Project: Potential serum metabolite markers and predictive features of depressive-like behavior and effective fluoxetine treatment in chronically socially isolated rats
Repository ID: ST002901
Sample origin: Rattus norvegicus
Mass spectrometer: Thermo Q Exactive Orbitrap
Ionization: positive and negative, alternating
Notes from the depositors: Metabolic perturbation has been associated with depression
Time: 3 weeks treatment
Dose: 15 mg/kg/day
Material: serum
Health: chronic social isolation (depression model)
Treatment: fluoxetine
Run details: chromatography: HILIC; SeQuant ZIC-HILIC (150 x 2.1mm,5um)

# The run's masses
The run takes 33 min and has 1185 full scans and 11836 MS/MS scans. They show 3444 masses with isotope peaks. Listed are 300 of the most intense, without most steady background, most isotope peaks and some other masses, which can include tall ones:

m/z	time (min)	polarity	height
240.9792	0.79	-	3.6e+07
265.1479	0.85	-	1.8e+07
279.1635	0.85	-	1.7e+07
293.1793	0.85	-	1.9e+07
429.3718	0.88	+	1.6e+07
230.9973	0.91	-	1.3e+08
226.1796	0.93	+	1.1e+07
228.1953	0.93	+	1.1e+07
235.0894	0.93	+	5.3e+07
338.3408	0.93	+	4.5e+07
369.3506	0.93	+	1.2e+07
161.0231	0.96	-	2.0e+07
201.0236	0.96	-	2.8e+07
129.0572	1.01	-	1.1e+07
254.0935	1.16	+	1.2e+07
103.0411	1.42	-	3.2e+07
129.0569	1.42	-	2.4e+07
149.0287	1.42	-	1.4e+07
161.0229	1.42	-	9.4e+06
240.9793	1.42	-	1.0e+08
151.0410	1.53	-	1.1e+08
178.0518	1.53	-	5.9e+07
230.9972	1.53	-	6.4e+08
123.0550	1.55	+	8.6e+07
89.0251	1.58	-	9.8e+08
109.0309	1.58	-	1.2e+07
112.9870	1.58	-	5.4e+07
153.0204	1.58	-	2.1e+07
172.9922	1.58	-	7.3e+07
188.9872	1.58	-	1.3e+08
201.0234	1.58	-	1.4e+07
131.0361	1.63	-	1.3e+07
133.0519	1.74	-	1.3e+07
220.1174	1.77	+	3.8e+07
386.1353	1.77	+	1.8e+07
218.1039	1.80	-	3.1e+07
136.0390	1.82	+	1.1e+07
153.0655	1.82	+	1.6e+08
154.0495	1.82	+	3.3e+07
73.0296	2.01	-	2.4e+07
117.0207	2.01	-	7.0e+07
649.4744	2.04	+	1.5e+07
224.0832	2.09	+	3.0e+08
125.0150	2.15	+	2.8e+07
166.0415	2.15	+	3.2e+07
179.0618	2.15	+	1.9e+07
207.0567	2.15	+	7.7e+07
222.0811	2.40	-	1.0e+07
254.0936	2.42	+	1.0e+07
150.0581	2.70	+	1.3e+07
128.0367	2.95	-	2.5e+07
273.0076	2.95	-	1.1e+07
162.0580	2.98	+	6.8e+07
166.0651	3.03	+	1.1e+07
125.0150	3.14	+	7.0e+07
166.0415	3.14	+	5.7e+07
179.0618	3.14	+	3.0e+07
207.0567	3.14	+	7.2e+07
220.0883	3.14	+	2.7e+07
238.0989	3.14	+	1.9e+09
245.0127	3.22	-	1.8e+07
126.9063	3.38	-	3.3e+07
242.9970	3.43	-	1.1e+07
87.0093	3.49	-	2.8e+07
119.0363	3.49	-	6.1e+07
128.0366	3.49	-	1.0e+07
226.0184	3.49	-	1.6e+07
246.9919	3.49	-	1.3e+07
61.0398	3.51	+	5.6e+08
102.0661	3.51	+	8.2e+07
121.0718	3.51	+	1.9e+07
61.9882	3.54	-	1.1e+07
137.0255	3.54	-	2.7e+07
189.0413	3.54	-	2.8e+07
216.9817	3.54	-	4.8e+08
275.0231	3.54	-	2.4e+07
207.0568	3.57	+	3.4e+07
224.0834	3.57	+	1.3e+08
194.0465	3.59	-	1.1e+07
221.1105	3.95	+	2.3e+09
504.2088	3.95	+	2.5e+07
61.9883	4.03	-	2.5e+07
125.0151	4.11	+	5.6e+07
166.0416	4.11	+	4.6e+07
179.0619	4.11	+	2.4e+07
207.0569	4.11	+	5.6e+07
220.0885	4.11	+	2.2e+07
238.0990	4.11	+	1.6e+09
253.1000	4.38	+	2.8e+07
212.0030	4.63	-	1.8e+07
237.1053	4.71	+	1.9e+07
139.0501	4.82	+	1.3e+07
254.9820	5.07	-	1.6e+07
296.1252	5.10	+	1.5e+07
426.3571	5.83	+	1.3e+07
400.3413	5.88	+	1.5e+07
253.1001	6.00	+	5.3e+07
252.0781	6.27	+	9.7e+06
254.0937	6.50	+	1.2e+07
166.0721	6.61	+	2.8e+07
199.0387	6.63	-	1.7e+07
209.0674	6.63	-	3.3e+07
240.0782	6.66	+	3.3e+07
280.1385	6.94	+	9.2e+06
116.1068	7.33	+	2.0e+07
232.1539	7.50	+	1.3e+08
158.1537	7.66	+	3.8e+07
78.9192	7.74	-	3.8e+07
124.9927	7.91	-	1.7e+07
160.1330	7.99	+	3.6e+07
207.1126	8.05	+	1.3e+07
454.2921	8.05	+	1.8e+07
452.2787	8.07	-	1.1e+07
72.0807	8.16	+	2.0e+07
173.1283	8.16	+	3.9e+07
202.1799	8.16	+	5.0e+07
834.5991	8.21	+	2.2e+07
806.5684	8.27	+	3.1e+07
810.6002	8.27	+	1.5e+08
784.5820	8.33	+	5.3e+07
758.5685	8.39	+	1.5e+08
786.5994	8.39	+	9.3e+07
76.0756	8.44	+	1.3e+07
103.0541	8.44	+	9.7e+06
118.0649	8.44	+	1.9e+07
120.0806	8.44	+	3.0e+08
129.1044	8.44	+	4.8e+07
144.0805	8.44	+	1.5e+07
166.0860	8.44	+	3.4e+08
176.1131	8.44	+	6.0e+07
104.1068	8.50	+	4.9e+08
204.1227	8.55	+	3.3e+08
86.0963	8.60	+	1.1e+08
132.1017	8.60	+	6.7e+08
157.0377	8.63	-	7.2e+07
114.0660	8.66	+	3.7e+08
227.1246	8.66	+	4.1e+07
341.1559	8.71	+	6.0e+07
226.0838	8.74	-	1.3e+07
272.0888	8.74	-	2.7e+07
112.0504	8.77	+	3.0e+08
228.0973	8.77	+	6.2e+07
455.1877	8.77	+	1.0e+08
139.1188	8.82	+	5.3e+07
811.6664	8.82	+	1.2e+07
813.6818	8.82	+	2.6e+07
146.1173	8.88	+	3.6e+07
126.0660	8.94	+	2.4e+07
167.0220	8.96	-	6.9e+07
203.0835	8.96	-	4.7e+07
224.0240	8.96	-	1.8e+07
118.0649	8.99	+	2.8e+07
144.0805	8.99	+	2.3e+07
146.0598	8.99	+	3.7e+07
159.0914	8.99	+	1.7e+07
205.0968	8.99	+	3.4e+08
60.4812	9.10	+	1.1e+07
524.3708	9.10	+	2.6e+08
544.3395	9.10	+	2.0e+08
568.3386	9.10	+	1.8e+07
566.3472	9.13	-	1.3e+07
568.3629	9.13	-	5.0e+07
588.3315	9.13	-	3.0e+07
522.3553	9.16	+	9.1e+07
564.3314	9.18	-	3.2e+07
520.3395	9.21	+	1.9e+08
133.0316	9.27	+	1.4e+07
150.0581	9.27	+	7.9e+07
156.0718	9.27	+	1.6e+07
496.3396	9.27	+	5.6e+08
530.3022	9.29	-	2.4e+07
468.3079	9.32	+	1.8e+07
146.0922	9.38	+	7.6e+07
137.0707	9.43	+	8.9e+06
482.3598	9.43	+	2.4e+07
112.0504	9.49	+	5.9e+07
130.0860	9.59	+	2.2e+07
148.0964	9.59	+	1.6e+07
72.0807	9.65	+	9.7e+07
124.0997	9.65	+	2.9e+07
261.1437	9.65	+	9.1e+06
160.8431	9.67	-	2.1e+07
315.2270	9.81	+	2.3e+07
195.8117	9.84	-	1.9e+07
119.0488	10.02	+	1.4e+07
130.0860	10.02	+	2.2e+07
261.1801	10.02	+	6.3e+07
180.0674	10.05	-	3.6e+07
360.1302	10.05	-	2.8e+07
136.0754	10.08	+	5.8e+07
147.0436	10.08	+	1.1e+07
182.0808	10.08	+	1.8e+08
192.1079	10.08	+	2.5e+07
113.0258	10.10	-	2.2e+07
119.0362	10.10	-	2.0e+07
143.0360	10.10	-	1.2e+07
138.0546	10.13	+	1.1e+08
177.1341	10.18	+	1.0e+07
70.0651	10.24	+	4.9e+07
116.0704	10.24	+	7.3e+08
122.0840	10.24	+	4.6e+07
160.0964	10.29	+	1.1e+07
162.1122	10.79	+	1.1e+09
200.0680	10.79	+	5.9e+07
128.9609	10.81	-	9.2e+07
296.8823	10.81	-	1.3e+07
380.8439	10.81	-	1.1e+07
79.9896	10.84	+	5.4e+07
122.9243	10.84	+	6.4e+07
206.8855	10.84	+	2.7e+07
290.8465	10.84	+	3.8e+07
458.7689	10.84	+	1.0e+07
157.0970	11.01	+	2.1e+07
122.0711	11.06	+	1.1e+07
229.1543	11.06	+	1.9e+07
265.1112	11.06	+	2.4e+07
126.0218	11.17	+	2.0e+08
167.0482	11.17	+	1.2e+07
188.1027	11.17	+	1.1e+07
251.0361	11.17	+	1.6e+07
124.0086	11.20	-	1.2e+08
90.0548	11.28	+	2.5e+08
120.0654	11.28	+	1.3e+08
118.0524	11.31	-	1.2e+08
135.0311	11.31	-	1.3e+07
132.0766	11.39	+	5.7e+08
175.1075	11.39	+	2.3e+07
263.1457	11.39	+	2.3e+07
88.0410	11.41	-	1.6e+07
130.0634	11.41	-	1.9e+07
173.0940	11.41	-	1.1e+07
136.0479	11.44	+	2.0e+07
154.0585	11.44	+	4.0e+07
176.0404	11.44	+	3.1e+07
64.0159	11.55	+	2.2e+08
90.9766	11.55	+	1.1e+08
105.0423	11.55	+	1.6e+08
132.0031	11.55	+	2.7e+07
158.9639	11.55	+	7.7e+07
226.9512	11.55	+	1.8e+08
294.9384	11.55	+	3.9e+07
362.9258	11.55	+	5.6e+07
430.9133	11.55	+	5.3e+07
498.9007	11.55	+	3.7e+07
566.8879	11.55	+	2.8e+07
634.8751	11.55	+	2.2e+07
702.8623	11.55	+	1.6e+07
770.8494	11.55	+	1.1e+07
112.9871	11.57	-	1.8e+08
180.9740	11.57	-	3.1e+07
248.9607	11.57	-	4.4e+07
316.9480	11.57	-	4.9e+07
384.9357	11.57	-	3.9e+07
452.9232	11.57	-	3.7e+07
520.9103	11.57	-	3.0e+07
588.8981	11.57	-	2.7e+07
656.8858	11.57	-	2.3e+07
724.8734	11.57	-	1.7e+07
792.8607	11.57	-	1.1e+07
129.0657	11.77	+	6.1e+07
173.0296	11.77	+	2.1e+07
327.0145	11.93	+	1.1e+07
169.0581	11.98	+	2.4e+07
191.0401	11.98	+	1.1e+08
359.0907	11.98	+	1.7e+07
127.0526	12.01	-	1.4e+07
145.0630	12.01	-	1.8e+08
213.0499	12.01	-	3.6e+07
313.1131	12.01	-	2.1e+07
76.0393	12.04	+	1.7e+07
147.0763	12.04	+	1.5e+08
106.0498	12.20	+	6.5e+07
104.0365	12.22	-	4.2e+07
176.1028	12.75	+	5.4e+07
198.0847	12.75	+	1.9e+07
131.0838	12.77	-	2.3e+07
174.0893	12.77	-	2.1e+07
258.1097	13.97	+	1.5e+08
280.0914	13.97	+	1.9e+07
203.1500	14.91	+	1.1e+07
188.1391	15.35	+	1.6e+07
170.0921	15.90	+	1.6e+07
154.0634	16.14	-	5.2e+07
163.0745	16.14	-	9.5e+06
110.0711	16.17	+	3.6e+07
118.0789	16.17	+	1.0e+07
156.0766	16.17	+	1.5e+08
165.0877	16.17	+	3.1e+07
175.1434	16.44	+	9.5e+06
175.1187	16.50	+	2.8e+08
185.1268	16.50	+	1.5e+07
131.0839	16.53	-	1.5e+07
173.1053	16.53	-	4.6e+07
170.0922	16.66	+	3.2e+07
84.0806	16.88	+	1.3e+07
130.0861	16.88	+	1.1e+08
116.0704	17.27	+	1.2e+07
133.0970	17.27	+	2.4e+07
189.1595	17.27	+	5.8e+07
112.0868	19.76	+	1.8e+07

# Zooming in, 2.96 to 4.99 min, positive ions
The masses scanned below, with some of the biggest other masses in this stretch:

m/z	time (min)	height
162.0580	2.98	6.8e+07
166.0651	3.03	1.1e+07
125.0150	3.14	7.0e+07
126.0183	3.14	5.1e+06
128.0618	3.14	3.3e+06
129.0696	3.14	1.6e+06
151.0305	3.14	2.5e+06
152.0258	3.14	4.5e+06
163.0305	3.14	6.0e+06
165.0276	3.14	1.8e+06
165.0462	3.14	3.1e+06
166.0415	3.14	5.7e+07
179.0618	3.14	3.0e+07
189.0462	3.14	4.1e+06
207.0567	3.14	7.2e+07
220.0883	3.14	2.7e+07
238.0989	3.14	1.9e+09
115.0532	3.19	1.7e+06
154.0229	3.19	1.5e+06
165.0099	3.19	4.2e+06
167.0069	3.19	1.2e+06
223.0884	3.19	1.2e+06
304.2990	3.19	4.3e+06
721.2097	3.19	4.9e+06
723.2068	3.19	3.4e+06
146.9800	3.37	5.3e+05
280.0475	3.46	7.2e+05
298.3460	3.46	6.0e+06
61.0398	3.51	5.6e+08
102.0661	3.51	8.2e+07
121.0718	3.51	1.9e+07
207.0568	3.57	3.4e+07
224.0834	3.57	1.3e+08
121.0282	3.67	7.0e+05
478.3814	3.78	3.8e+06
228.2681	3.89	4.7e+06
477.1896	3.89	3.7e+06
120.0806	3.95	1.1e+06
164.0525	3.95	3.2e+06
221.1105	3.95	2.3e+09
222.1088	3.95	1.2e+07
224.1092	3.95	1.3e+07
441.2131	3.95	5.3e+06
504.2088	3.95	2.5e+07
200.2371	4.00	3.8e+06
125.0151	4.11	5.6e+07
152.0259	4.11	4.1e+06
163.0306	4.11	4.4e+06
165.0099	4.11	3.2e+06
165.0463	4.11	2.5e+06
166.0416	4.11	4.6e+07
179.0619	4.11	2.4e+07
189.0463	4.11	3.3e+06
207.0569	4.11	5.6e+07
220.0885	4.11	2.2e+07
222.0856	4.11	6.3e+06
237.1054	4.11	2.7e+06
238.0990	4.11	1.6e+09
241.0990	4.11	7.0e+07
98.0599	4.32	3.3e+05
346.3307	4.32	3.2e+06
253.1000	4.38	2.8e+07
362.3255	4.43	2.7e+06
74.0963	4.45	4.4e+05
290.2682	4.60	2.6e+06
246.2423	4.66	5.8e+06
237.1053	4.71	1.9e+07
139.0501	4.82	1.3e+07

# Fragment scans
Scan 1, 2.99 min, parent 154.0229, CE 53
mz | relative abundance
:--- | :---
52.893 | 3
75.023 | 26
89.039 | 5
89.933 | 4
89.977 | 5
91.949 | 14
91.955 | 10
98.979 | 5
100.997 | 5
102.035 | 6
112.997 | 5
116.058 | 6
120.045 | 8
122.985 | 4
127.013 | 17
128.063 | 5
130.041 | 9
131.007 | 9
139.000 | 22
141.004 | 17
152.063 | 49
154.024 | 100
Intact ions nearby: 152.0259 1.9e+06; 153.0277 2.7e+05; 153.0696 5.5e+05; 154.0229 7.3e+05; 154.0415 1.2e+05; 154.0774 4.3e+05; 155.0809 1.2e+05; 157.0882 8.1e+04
Losses from the precursor: HCN to 127.013.

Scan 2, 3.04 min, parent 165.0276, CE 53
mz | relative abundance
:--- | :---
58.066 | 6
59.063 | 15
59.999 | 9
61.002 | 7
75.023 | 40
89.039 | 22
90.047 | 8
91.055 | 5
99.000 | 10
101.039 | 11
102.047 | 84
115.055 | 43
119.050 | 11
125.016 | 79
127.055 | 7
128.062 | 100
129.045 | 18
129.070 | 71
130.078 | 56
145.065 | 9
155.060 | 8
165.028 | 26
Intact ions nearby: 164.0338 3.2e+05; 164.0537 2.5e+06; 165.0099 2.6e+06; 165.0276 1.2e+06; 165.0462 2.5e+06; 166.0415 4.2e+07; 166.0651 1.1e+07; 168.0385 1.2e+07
Likely formula C10H7Cl ([M+H]+, ion C10H8Cl+). The selected precursor is its M+2 isotope peak. The spectrum may be mixed.

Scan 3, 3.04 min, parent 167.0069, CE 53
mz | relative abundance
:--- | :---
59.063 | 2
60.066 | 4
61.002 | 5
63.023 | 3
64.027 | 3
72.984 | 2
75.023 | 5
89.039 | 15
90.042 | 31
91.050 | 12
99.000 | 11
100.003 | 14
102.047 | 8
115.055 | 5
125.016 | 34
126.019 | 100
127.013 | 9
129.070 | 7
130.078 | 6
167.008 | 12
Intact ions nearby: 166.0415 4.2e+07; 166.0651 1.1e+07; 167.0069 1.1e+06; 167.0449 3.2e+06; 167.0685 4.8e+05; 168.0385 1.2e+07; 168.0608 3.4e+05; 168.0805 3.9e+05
No annotation. The spectrum may be mixed.

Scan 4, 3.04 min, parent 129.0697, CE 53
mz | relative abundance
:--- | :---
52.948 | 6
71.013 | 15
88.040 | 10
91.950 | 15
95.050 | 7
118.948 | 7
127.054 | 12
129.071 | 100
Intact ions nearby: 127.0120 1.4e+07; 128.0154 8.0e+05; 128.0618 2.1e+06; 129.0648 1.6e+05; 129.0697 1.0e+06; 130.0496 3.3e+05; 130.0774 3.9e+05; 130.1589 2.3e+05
Best ion formula, uncertain: C10H9+. A better scan would help confirm this.

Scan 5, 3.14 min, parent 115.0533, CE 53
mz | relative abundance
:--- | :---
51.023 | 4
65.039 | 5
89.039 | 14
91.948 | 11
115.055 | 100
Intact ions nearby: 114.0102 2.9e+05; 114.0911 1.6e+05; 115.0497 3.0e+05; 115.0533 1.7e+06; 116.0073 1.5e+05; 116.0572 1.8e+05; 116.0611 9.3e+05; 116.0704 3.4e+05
Best ion formula, uncertain: C9H7+.
Assigned peaks: 51.023 C4H3+ (loss of C5H4); 65.039 C5H5+ (loss of C4H2); 89.039 C7H5+ (loss of C2H2); 115.055 precursor

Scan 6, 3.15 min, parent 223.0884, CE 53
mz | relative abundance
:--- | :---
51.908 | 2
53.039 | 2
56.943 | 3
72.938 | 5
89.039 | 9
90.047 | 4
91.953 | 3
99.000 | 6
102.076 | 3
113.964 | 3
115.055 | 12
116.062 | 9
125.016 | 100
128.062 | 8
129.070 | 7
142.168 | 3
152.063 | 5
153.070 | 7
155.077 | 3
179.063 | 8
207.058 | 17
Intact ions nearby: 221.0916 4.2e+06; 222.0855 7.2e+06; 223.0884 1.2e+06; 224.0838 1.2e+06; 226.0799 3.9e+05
Tentative formulas, best first: C13H16ClO+ 0.21.

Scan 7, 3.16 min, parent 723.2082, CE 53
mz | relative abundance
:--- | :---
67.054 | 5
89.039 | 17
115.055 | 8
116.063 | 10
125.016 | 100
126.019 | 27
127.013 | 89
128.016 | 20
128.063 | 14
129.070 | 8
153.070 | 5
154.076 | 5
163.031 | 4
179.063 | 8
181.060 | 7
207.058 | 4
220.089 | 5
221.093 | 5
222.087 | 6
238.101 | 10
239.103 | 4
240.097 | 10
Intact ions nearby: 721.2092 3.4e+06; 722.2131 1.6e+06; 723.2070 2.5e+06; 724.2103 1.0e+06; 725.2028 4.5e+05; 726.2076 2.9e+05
No confident match or formula.

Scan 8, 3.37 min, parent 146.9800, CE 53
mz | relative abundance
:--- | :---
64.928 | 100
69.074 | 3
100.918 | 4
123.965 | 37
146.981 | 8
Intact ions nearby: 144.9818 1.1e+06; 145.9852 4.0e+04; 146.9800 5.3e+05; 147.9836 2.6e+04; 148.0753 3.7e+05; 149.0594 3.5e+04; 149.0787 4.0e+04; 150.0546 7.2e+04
Reads as inorganic or metal-containing ion.

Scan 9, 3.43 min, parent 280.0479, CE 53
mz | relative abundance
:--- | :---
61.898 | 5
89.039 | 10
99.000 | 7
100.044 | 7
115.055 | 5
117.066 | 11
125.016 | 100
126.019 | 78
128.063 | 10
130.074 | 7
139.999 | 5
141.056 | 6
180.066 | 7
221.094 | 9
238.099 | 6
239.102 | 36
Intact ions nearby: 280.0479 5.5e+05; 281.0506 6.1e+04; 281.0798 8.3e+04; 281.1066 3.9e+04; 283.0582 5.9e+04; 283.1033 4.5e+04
Not annotated.

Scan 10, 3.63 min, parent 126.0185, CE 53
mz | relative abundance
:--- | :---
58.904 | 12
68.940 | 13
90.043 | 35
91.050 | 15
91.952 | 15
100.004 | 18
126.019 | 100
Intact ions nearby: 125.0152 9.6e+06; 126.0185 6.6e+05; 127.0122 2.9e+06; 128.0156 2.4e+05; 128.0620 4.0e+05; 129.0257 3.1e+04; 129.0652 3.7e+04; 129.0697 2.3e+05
Best ion formula, uncertain: C7H6Cl+. The selected precursor is its M+1 isotope peak.

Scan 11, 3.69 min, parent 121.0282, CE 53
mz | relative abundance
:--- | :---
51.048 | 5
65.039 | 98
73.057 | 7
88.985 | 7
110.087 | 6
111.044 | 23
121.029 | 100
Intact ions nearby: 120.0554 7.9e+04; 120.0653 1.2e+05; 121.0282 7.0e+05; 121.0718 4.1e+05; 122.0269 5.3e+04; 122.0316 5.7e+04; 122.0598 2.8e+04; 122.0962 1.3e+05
Best ion formula, uncertain: C7H5O2+.
Candidates for C7H4O2 [M+H]+, with the chance of each: 8-oxabicyclo[3.2.1]octa-1(7),3,5-trien-2-one, O=c1ccc2ccc1o2 13%; cyclopenta[b]furan-2-one, O=C1C=C2C=CC=C2O1 6%; not listed 81%
Assigned peaks: 65.039 C5H5+ (loss of C2O2); 121.029 precursor

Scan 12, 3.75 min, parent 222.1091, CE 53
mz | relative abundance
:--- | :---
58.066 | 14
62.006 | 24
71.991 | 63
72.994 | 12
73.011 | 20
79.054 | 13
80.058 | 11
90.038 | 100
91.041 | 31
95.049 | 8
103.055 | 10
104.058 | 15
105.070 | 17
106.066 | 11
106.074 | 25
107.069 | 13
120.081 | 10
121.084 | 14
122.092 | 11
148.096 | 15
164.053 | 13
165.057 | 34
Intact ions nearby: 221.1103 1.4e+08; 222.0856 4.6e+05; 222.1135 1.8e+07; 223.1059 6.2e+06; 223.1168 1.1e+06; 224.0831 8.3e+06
Unassigned. The spectrum may be mixed.

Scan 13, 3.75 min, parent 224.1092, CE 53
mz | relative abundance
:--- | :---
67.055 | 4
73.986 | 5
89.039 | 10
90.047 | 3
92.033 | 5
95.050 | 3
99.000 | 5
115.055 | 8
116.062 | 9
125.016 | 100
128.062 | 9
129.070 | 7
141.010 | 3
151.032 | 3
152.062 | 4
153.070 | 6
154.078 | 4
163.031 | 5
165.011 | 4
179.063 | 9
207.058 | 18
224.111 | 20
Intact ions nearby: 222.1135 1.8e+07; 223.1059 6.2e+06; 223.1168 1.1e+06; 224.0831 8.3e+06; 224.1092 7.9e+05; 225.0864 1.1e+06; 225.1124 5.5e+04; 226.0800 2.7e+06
Not annotated. The spectrum may be mixed.

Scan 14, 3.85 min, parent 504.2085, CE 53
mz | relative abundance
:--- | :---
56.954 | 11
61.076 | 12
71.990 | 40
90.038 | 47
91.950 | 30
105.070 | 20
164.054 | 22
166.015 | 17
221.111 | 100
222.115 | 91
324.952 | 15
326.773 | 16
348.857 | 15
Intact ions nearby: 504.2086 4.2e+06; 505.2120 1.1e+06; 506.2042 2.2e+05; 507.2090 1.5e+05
Not annotated.

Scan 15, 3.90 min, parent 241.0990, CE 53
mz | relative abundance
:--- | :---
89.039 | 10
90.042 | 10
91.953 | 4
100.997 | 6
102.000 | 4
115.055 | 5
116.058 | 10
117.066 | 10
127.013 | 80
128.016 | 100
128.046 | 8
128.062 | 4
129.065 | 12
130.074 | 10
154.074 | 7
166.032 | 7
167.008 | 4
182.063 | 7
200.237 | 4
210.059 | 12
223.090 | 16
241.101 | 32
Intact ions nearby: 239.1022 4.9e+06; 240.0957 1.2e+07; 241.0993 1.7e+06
Best ion formula, uncertain: C11H15N2O4+. The selected precursor is its M+2 isotope peak.

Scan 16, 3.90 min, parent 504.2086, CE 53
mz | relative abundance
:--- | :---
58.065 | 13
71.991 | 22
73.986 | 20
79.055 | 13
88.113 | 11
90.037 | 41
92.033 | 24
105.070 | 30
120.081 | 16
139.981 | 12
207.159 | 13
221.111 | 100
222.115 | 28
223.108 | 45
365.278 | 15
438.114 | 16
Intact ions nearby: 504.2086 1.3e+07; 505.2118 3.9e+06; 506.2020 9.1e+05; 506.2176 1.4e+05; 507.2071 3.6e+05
Not annotated.

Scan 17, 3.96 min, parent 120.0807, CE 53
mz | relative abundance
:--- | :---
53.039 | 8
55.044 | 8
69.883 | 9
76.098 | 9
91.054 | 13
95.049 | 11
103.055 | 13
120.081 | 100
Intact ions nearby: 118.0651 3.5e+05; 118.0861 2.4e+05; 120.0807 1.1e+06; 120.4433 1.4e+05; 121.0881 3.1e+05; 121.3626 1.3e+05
Composition C8H10N+; not identified further. May be an in-source fragment.

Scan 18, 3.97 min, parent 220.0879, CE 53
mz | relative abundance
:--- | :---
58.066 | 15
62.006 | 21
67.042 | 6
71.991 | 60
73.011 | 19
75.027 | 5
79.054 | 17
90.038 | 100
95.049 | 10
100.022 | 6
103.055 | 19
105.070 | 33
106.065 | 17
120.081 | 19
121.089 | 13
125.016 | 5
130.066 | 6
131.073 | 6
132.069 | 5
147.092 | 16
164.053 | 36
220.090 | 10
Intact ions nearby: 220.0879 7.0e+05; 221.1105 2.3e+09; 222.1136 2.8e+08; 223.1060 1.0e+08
Not annotated.

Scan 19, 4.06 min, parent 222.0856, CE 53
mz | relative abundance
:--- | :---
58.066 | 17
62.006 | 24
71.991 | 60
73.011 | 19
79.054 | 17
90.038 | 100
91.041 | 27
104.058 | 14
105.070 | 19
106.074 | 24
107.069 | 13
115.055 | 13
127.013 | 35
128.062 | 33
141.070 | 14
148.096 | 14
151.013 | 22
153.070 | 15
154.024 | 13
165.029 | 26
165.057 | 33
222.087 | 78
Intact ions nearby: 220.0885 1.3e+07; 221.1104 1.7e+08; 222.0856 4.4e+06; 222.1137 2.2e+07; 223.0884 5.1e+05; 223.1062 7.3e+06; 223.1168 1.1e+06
Composition C13H15ClN+; not identified further. The selected precursor is its M+2 isotope peak. The spectrum may be mixed.

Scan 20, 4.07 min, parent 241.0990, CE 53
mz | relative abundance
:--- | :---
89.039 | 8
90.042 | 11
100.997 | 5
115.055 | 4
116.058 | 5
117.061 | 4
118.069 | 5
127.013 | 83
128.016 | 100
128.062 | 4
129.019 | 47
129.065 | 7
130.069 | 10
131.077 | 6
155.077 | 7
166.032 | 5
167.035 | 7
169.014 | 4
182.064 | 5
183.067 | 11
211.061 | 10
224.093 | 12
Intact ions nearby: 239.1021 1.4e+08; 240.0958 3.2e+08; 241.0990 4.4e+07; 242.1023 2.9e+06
Best ion formula, uncertain: C11H15N2O4+. The selected precursor is its M+2 isotope peak.

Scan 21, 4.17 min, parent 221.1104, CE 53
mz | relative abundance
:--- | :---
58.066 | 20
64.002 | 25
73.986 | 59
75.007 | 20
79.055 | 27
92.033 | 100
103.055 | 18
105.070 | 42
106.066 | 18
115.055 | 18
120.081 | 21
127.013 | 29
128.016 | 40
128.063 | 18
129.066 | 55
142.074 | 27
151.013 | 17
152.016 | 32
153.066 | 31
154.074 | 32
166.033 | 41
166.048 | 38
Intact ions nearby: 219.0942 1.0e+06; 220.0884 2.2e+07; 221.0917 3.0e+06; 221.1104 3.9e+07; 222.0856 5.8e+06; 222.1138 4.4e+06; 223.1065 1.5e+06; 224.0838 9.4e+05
Composition C12H17N2S+; not identified further. A better scan would help confirm this. Some main peaks are unassigned, so the spectrum may be mixed.

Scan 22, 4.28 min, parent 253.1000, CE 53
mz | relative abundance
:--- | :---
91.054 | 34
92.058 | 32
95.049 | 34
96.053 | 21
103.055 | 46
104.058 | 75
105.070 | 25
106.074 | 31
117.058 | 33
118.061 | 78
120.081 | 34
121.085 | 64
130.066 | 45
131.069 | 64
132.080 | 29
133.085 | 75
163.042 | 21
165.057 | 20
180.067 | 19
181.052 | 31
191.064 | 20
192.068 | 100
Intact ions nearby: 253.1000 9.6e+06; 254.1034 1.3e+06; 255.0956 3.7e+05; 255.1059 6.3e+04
Composition C12H17N2O2S+; not identified further. A better scan would help confirm this. Some main peaks are unassigned, so the spectrum may be mixed.

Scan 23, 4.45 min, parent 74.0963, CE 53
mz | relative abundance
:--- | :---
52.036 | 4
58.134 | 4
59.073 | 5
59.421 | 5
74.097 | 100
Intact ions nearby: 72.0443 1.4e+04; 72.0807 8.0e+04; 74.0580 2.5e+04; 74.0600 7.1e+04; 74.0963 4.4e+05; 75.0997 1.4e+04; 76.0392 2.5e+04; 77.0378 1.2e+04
Composition C4H12N+; not identified further.

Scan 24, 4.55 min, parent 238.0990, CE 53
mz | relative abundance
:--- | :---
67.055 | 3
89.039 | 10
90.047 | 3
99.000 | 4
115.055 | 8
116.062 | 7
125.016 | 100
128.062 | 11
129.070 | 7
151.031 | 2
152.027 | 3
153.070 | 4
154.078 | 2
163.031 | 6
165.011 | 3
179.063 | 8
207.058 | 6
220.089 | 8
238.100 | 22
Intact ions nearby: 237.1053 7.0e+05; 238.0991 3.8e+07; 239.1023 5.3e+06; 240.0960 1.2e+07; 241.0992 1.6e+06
[M+H]+ of Ketamine (C13H16ClNO); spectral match. CNC1(c2ccccc2Cl)CCCCC1=O A positional isomer or stereoisomer could give the same spectrum. Compound class: Benzenoids > Benzene and substituted derivatives.
Assigned peaks: 67.055 C5H7+; 89.039 C7H5+; 99.000 C5H4Cl+; 115.055 C9H7+; 125.016 C7H6Cl+ chlorobenzyl; 128.062 C10H8+•; 129.070 C10H9+; 151.031 C9H8Cl+ (loss of C4H9NO); 152.027 C8H7ClN+ (loss of C5H10O); 163.031 C10H8Cl+ (loss of C3H9NO); 165.011 C9H6ClO+ (loss of C4H11N); 238.100 precursor

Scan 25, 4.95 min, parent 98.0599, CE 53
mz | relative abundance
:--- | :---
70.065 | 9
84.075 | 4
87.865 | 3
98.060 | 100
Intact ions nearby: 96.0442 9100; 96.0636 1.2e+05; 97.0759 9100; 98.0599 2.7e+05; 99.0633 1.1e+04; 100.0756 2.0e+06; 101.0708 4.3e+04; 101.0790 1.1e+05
Composition C5H8NO+; not identified further.
Candidates, with the chance of each: 3-prop-2-enylaziridin-2-one, C=CCC1NC1=O as [M+H]+ 6%; Proline, O=C(O)C1CCCN1 as [M+H-H2O]+ 4%; not listed 90%
Assigned peaks: 70.065 C4H8N+ (loss of CO); 98.060 precursor

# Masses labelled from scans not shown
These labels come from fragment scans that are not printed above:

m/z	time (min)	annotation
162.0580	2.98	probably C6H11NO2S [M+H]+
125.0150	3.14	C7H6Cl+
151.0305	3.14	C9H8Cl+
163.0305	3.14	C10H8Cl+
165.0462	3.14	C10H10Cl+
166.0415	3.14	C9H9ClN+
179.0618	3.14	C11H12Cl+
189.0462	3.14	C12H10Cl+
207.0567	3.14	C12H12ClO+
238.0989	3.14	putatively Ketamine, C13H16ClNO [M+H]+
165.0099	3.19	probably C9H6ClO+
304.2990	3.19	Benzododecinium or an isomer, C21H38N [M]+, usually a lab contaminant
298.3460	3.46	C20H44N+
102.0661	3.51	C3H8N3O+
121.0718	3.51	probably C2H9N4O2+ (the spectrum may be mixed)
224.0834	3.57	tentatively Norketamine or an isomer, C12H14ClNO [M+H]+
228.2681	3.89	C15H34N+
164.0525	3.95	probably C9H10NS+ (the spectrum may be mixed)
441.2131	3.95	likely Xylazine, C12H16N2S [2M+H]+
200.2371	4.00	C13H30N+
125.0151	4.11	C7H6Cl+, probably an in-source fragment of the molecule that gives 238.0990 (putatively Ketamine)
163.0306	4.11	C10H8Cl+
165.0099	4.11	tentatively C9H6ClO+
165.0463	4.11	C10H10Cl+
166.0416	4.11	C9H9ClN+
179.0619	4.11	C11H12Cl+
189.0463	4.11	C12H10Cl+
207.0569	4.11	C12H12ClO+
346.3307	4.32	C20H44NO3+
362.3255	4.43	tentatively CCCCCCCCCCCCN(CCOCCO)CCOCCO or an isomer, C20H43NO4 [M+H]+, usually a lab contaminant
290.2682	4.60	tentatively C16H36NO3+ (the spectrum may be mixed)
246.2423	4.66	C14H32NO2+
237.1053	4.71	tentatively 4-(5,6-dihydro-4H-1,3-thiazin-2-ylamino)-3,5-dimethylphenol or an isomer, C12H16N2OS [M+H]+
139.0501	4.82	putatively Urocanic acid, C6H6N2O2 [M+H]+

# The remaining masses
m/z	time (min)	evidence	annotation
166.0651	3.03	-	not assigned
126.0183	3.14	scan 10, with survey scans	probably an isotope peak of 125.0150
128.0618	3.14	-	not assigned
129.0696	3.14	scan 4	tentatively C10H9+
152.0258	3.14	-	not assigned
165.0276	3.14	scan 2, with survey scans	probably an isotope peak of 163.0305
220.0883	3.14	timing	probably [M+H-H2O]+ of the molecule that gives 238.0989 (putatively Ketamine)
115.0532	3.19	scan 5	tentatively C9H7+
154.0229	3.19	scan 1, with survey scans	probably an isotope peak of 152.0258
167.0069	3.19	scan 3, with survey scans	probably an isotope peak of 165.0099
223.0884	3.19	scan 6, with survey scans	probably an isotope peak of 220.0883
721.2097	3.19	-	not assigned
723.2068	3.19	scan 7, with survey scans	probably an isotope peak of 721.2097
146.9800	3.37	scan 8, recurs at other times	probably an inorganic or metal-containing ion (perhaps background, or a peak's tail)
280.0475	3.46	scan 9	not assigned
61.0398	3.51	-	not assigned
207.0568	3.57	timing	probably [M+H-NH3]+ of the molecule that gives 224.0834 (tentatively Norketamine or an isomer)
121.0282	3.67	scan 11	tentatively C7H5O2+
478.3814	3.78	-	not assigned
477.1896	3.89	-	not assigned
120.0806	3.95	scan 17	probably C8H10N+
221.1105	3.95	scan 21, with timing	probably [M+H]+ of the molecule that gives 441.2131 (likely Xylazine)
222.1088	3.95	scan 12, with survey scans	probably an isotope peak of 221.1105
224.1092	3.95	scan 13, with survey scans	probably an isotope peak of 221.1105
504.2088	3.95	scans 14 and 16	not assigned
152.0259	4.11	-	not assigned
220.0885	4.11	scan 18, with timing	probably [M+H-H2O]+ of the molecule that gives 238.0990 (putatively Ketamine)
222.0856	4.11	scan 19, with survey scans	probably an isotope peak of 220.0885
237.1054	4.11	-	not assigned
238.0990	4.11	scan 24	putatively Ketamine, C13H16ClNO [M+H]+
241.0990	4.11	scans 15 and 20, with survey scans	probably an isotope peak of 238.0990
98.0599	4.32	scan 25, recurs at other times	C5H8NO+ (perhaps background, or a peak's tail)
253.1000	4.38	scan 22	probably C12H17N2O2S+ (the spectrum may be mixed)
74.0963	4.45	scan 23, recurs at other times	probably C4H12N+ (perhaps background, or a peak's tail)

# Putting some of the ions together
- At 3.14 min, 2 masses probably come from one molecule, putatively Ketamine (C13H16ClNO): 238.0989 [M+H]+ and 220.0883 [M+H-H2O]+.
- At 3.57 min, 2 masses probably come from one molecule, tentatively Norketamine or an isomer (C12H14ClNO): 224.0834 [M+H]+ and 207.0568 [M+H-NH3]+.
- At 3.95 min, 2 masses probably come from one molecule, likely Xylazine (C12H16N2S): 441.2131 [2M+H]+ and 221.1105 [M+H]+.
- At 4.11 min, 3 masses probably come from one molecule, putatively Ketamine (C13H16ClNO): 238.0990 [M+H]+, 220.0885 [M+H-H2O]+ and 125.0151 fragment.